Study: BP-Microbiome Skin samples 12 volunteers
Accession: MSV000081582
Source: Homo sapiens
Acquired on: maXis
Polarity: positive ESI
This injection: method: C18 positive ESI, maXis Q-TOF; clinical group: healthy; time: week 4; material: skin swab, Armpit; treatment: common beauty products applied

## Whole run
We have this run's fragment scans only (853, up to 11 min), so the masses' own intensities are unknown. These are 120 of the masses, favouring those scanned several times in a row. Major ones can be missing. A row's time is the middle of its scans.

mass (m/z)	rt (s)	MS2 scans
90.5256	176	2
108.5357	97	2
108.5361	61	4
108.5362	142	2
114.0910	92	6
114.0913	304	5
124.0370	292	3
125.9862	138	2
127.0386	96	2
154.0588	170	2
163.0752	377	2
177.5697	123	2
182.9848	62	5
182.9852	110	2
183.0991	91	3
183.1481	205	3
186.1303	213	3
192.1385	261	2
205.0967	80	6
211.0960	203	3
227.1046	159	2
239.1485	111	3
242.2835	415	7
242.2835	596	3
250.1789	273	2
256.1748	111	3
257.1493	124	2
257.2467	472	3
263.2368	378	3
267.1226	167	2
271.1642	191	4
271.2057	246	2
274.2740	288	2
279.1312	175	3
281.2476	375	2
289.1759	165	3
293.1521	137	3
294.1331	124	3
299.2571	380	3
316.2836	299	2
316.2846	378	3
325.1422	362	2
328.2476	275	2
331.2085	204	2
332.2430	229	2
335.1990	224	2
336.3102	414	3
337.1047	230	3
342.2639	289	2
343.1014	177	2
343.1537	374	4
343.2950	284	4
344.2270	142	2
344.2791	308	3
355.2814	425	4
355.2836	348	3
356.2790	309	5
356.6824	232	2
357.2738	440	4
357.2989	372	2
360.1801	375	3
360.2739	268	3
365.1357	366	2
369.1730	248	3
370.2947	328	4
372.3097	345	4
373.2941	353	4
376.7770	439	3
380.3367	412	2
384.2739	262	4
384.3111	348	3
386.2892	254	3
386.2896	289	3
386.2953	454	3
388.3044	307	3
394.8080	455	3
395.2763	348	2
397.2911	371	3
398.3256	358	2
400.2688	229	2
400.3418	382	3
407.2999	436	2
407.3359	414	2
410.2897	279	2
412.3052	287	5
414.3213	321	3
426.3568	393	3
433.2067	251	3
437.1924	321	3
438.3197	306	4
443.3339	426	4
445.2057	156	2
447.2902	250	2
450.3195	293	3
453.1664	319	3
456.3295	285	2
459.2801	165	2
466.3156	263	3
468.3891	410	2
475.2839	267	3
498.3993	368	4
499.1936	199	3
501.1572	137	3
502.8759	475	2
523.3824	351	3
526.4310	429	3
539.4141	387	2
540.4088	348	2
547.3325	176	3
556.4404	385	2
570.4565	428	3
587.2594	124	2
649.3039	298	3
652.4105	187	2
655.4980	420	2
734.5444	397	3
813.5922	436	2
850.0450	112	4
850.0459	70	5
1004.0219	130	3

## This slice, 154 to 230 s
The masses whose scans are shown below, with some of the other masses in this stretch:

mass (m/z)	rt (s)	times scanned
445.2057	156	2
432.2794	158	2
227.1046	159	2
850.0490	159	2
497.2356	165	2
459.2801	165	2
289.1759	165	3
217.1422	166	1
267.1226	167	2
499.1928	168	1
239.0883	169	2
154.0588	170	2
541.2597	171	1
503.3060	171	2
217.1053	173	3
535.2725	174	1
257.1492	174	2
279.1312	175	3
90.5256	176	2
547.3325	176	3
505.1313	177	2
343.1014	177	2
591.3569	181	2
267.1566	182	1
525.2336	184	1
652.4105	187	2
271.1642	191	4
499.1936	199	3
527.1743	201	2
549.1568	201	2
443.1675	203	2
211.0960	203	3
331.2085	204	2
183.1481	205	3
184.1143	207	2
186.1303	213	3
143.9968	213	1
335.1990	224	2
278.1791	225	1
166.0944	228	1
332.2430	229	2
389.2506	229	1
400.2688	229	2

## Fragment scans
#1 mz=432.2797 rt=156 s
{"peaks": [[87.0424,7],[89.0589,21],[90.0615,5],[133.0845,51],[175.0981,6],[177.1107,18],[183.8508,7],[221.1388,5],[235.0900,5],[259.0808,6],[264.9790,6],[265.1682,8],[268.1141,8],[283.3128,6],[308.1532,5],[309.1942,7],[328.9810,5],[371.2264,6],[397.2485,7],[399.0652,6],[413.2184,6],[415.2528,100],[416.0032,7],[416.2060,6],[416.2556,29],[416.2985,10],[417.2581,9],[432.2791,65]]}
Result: Best ion formula, uncertain: C18H42NO10+. Another ion of the same compound would help confirm this.
Assigned peaks:
- 89.0589 C4H9O2+
- 133.0845 C6H13O3+
- 177.1107 C8H17O4+
- 221.1388 C10H21O5+
- 371.2264 C16H35O9+
- 415.2528 C18H39O10+
- 432.2791 C18H42NO10+ precursor

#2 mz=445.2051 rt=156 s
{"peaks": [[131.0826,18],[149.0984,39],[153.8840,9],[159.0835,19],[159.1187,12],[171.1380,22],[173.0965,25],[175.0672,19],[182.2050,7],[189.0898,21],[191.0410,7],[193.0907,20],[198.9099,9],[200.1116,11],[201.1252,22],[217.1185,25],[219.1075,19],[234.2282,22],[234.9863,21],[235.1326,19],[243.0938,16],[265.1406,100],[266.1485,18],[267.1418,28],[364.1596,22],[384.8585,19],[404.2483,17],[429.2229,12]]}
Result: Composition C21H33O10+; not identified further. A better scan would help confirm this. Some main peaks are unassigned, so the spectrum may be mixed.

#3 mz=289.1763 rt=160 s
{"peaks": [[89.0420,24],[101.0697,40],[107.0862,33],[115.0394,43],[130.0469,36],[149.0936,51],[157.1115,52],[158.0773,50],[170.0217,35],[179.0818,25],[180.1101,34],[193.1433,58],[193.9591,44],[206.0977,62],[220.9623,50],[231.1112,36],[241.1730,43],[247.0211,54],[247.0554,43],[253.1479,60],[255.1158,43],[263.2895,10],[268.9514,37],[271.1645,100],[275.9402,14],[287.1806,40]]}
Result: Best ion formula, uncertain: C13H25N2O5+. A better scan would help confirm this. Some main peaks are unassigned, so the spectrum may be mixed.

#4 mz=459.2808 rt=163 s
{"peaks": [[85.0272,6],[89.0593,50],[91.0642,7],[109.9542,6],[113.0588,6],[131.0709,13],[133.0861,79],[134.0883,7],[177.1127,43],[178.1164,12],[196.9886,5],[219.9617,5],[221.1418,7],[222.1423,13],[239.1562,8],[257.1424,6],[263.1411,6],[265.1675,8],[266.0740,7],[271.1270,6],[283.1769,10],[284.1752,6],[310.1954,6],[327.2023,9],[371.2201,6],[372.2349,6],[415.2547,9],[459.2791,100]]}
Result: [M+H]+ of C20H42O11, probably decaethylene glycol, OCCOCCOCCOCCOCCOCCOCCOCCOCCOCCO.
Structure candidates for C20H42O11 [M+H]+, most likely first:
- decaethylene glycol, OCCOCCOCCOCCOCCOCCOCCOCCOCCOCCO, p=0.85
- other, p=0.15
Assigned peaks:
- 85.0272 C4H5O2+
- 89.0593 C4H9O2+ (piece *CCOCCO)
- 113.0588 C6H9O2+
- 131.0709 C6H11O3+
- 133.0861 C6H13O3+ (piece *CCOCCOCCO)
- 177.1127 C8H17O4+ (piece *CCOCCOCCOCCO)
- 283.1769 C12H27O7+ (piece *OCCOCCOCCOCCOCCOCCO)
- 327.2023 C14H31O8+ (piece *OCCOCCOCCOCCOCCOCCOCCO)
- 415.2547 C18H39O10+
- 459.2791 C20H43O11+ precursor

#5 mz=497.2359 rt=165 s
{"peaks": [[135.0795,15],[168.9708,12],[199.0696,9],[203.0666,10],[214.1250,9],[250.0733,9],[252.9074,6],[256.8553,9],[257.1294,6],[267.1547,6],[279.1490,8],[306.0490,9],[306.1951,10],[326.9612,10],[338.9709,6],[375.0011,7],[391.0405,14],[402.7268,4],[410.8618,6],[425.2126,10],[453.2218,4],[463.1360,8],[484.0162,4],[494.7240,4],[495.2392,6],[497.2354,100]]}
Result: Comes out with scan 4, and the two masses fit one molecule, C20H42O11, as [M+H]+ there and [M+K]+ here. That would make the ion C20H42KO11+.

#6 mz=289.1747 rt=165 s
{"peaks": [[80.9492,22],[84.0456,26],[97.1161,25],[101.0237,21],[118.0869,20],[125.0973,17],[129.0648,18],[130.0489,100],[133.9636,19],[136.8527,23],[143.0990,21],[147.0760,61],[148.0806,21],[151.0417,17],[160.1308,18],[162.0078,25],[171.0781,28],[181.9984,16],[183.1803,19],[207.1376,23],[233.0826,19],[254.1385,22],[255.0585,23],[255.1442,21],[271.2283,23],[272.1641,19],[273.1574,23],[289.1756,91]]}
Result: Composition C13H25N2O5+; not identified further. A better scan would help confirm this.

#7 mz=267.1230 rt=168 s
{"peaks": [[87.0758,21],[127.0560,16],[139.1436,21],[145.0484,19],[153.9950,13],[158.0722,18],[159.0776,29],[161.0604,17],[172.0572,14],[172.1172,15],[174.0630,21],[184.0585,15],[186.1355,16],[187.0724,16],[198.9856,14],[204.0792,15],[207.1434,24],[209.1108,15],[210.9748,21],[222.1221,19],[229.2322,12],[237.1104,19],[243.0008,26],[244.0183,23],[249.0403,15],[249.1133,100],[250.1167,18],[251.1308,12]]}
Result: Composition C14H19O5+; not identified further. A better scan would help confirm this. Some main peaks are unassigned, so the spectrum may be mixed.

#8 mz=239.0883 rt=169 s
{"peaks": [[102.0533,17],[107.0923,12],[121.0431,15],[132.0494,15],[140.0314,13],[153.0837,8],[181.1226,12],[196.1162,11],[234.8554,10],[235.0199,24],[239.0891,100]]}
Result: Best ion formula, uncertain: C10H16NaO5+. Another ion of the same compound would help confirm this.

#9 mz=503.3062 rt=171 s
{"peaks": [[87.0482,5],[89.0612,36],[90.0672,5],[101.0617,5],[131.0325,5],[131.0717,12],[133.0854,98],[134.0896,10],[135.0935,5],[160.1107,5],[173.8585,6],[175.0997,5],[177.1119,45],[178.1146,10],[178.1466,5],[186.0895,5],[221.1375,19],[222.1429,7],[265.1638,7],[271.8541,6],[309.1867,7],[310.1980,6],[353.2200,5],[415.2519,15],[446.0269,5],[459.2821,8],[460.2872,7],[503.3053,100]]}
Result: [M+H]+ of C22H46O12, probably undecaethylene glycol, OCCOCCOCCOCCOCCOCCOCCOCCOCCOCCOCCO. Likely class: Organooxygen compounds. A better scan would help confirm this.
Structure candidates for C22H46O12 [M+H]+, most likely first:
- undecaethylene glycol, OCCOCCOCCOCCOCCOCCOCCOCCOCCOCCOCCO, p=0.79
- other, p=0.21
Assigned peaks:
- 131.0325 C5H7O4+
- 133.0854 C6H13O3+ (piece *CCOCCOCCO)
- 177.1119 C8H17O4+ (piece *CCOCCOCCOCCO)
- 221.1375 C10H21O5+ (piece *CCOCCOCCOCCOCCO)
- 265.1638 C12H25O6+ (piece *CCOCCOCCOCCOCCOCCO)
- 415.2519 C18H39O10+ (piece *OCCOCCOCCOCCOCCOCCOCCOCCOCCO)
- 459.2821 C20H43O11+
- 503.3053 C22H47O12+ precursor

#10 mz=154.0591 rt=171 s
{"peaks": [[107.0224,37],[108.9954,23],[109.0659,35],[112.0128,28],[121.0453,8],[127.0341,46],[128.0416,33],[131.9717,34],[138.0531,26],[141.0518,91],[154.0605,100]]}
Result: Mass differences fit C3H6 to 112.0128.

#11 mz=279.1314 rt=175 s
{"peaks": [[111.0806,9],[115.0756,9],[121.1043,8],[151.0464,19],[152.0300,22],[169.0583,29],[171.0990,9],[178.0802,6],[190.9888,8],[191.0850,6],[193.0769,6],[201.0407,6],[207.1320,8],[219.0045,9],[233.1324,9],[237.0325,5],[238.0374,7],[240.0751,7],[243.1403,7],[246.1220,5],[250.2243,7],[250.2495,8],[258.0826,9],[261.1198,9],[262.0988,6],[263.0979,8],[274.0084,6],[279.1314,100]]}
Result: Composition C12H20N2NaO4+; not identified further. Another ion of the same compound would help confirm this.

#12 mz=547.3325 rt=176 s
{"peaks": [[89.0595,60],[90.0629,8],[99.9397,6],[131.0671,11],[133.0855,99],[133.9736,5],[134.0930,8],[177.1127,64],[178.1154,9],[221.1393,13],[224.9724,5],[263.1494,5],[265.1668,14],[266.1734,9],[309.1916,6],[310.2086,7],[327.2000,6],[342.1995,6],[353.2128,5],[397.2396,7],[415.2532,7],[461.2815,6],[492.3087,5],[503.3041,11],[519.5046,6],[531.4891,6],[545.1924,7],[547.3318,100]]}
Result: Tentatively dodecaethylene glycol, OCCOCCOCCOCCOCCOCCOCCOCCOCCOCCOCCOCCO (C24H50O13, [M+H]+). Likely class: Organooxygen compounds.
Structure candidates for C24H50O13 [M+H]+, most likely first:
- dodecaethylene glycol, OCCOCCOCCOCCOCCOCCOCCOCCOCCOCCOCCOCCO, p=0.68
- other, p=0.32
Assigned peaks:
- 89.0595 C4H9O2+
- 133.0855 C6H13O3+
- 177.1127 C8H17O4+
- 221.1393 C10H21O5+
- 263.1494 C12H23O6+
- 309.1916 C14H29O7+
- 327.2000 C14H31O8+
- 397.2396 C18H37O9+
- 415.2532 C18H39O10+
- 503.3041 C22H47O12+
- 547.3318 C24H51O13+ precursor

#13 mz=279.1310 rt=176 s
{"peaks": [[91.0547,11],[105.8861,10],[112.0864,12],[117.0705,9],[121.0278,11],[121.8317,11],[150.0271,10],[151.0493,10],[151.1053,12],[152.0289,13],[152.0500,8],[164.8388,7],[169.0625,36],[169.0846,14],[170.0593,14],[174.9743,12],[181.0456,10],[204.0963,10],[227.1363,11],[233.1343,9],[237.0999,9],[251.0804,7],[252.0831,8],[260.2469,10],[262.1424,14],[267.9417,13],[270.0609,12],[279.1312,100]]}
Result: Composition C12H20N2NaO4+; not identified further. A better scan would help confirm this.

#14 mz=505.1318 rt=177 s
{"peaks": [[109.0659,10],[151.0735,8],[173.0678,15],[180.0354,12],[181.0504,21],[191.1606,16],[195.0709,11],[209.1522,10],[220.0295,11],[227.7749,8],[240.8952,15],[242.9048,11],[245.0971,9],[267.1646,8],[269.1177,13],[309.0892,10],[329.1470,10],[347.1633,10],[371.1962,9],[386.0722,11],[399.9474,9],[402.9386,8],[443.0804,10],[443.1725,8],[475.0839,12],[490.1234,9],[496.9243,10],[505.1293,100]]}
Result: Composition C22H26NaO12+; not identified further. Another ion of the same compound would help confirm this.

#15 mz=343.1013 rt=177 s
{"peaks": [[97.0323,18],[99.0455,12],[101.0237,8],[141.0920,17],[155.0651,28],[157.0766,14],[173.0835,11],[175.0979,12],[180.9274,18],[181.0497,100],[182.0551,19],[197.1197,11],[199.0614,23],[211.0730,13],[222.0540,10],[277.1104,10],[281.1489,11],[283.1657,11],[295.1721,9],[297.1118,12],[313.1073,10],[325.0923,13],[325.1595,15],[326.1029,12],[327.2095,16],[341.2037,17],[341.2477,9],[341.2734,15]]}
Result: Best ion formula, uncertain: C15H19O9+. A better scan would help confirm this. Some main peaks are unassigned, so the spectrum may be mixed.

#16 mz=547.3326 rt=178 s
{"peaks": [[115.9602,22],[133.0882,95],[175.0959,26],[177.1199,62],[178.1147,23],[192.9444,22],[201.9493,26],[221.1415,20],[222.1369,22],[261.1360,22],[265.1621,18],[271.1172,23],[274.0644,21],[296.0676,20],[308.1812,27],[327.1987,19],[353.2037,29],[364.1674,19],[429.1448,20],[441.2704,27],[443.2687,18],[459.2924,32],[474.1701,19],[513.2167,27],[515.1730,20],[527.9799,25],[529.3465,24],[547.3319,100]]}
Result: Best ion formula, uncertain: C24H51O13+. A better scan would help confirm this. Some main peaks are unassigned, so the spectrum may be mixed.

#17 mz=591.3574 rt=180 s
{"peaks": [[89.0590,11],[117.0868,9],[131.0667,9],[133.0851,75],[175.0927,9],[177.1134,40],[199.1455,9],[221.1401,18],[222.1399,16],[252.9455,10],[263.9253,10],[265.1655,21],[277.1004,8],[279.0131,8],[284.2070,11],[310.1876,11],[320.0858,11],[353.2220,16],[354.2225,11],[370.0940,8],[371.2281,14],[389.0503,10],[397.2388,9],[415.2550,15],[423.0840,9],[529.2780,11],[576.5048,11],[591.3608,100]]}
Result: [M+H]+ of C26H54O14, probably HO-PEG13-OH, OCCOCCOCCOCCOCCOCCOCCOCCOCCOCCOCCOCCOCCO. Likely class: Organooxygen compounds.
Structure candidates for C26H54O14 [M+H]+, most likely first:
- HO-PEG13-OH, OCCOCCOCCOCCOCCOCCOCCOCCOCCOCCOCCOCCOCCO, p=0.85
- other, p=0.15
Assigned peaks:
- 89.0590 C4H9O2+ (piece *CCOCCO)
- 133.0851 C6H13O3+ (piece *CCOCCOCCO)
- 177.1134 C8H17O4+ (piece *CCOCCOCCOCCO)
- 221.1401 C10H21O5+ (piece *CCOCCOCCOCCOCCO)
- 265.1655 C12H25O6+ (piece *CCOCCOCCOCCOCCOCCO)
- 371.2281 C16H35O9+ (piece *OCCOCCOCCOCCOCCOCCOCCOCCO)
- 415.2550 C18H39O10+ (piece *OCCOCCOCCOCCOCCOCCOCCOCCOCCO)
- 591.3608 C26H55O14+ precursor

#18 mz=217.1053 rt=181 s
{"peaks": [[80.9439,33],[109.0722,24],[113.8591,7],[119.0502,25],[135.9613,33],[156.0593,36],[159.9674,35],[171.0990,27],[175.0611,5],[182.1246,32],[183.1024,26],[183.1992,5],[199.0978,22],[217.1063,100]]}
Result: Best ion formula, uncertain: C10H17O5+. A better scan would help confirm this.

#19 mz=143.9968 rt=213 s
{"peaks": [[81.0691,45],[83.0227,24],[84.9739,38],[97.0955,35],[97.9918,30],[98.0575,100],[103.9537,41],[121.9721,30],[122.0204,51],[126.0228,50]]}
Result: Mass differences fit CH2O2 to 97.9918. By mass alone: 83.0227 C3H3N2O+.

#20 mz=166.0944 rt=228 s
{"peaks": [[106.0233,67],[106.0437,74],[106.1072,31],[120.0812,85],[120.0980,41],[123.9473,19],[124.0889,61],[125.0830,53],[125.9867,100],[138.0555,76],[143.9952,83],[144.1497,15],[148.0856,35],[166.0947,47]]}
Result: No annotation.

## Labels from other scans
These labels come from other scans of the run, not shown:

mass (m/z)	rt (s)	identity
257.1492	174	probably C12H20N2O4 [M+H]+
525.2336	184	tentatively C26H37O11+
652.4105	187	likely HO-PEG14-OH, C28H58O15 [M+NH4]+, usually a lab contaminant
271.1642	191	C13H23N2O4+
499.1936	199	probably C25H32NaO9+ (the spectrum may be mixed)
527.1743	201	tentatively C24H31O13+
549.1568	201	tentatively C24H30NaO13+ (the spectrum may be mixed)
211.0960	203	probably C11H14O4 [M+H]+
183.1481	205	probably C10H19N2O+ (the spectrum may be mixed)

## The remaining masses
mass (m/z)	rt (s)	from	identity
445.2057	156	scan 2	probably C21H33O10+ (the spectrum may be mixed)
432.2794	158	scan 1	tentatively C18H42NO10+
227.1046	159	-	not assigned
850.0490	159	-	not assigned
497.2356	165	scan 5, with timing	probably [M+K]+ of the molecule that gives 459.2801 (likely decaethylene glycol), usually a lab contaminant
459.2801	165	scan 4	likely decaethylene glycol, C20H42O11 [M+H]+, usually a lab contaminant
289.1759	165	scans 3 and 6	tentatively C13H25N2O5+ (the spectrum may be mixed)
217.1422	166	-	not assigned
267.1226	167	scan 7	probably C14H19O5+ (the spectrum may be mixed)
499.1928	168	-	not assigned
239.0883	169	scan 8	tentatively C10H16NaO5+
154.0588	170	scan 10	not assigned
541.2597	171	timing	probably [M+K]+ of the molecule that gives 503.3060 (likely undecaethylene glycol), usually a lab contaminant
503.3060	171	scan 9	likely undecaethylene glycol, C22H46O12 [M+H]+, usually a lab contaminant
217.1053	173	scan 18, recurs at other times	tentatively C10H17O5+ (perhaps background, or a peak's tail)
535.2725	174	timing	probably [2M+Na]+ of the molecule that gives 257.1492 (C12H20N2O4)
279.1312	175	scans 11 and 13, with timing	probably [M+Na]+ of the molecule that gives 257.1492 (C12H20N2O4)
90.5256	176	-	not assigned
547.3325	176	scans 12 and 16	tentatively dodecaethylene glycol, C24H50O13 [M+H]+, usually a lab contaminant
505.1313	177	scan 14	probably C22H26NaO12+
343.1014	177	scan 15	tentatively C15H19O9+ (the spectrum may be mixed)
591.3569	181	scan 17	likely HO-PEG13-OH, C26H54O14 [M+H]+, usually a lab contaminant
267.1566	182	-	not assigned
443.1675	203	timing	probably [2M+Na]+ of the molecule that gives 211.0960 (C11H14O4)
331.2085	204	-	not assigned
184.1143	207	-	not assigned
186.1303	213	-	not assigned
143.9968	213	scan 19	not assigned
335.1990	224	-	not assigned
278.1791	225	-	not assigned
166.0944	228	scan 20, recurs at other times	not assigned (perhaps background, or a peak's tail)
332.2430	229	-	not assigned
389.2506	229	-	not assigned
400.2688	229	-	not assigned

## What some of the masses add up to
- At 165 s, 2 masses probably come from one molecule, likely decaethylene glycol (C20H42O11), usually a lab contaminant: 459.2801 [M+H]+ and 497.2356 [M+K]+.
- At 171 s, 2 masses probably come from one molecule, likely undecaethylene glycol (C22H46O12), usually a lab contaminant: 503.3060 [M+H]+ and 541.2597 [M+K]+.
- At 174 s, 3 masses probably come from one molecule, C12H20N2O4: 257.1492 [M+H]+, 279.1312 [M+Na]+ and 535.2725 [2M+Na]+.
- At 203 s, 2 masses probably come from one molecule, C11H14O4: 211.0960 [M+H]+ and 443.1675 [2M+Na]+.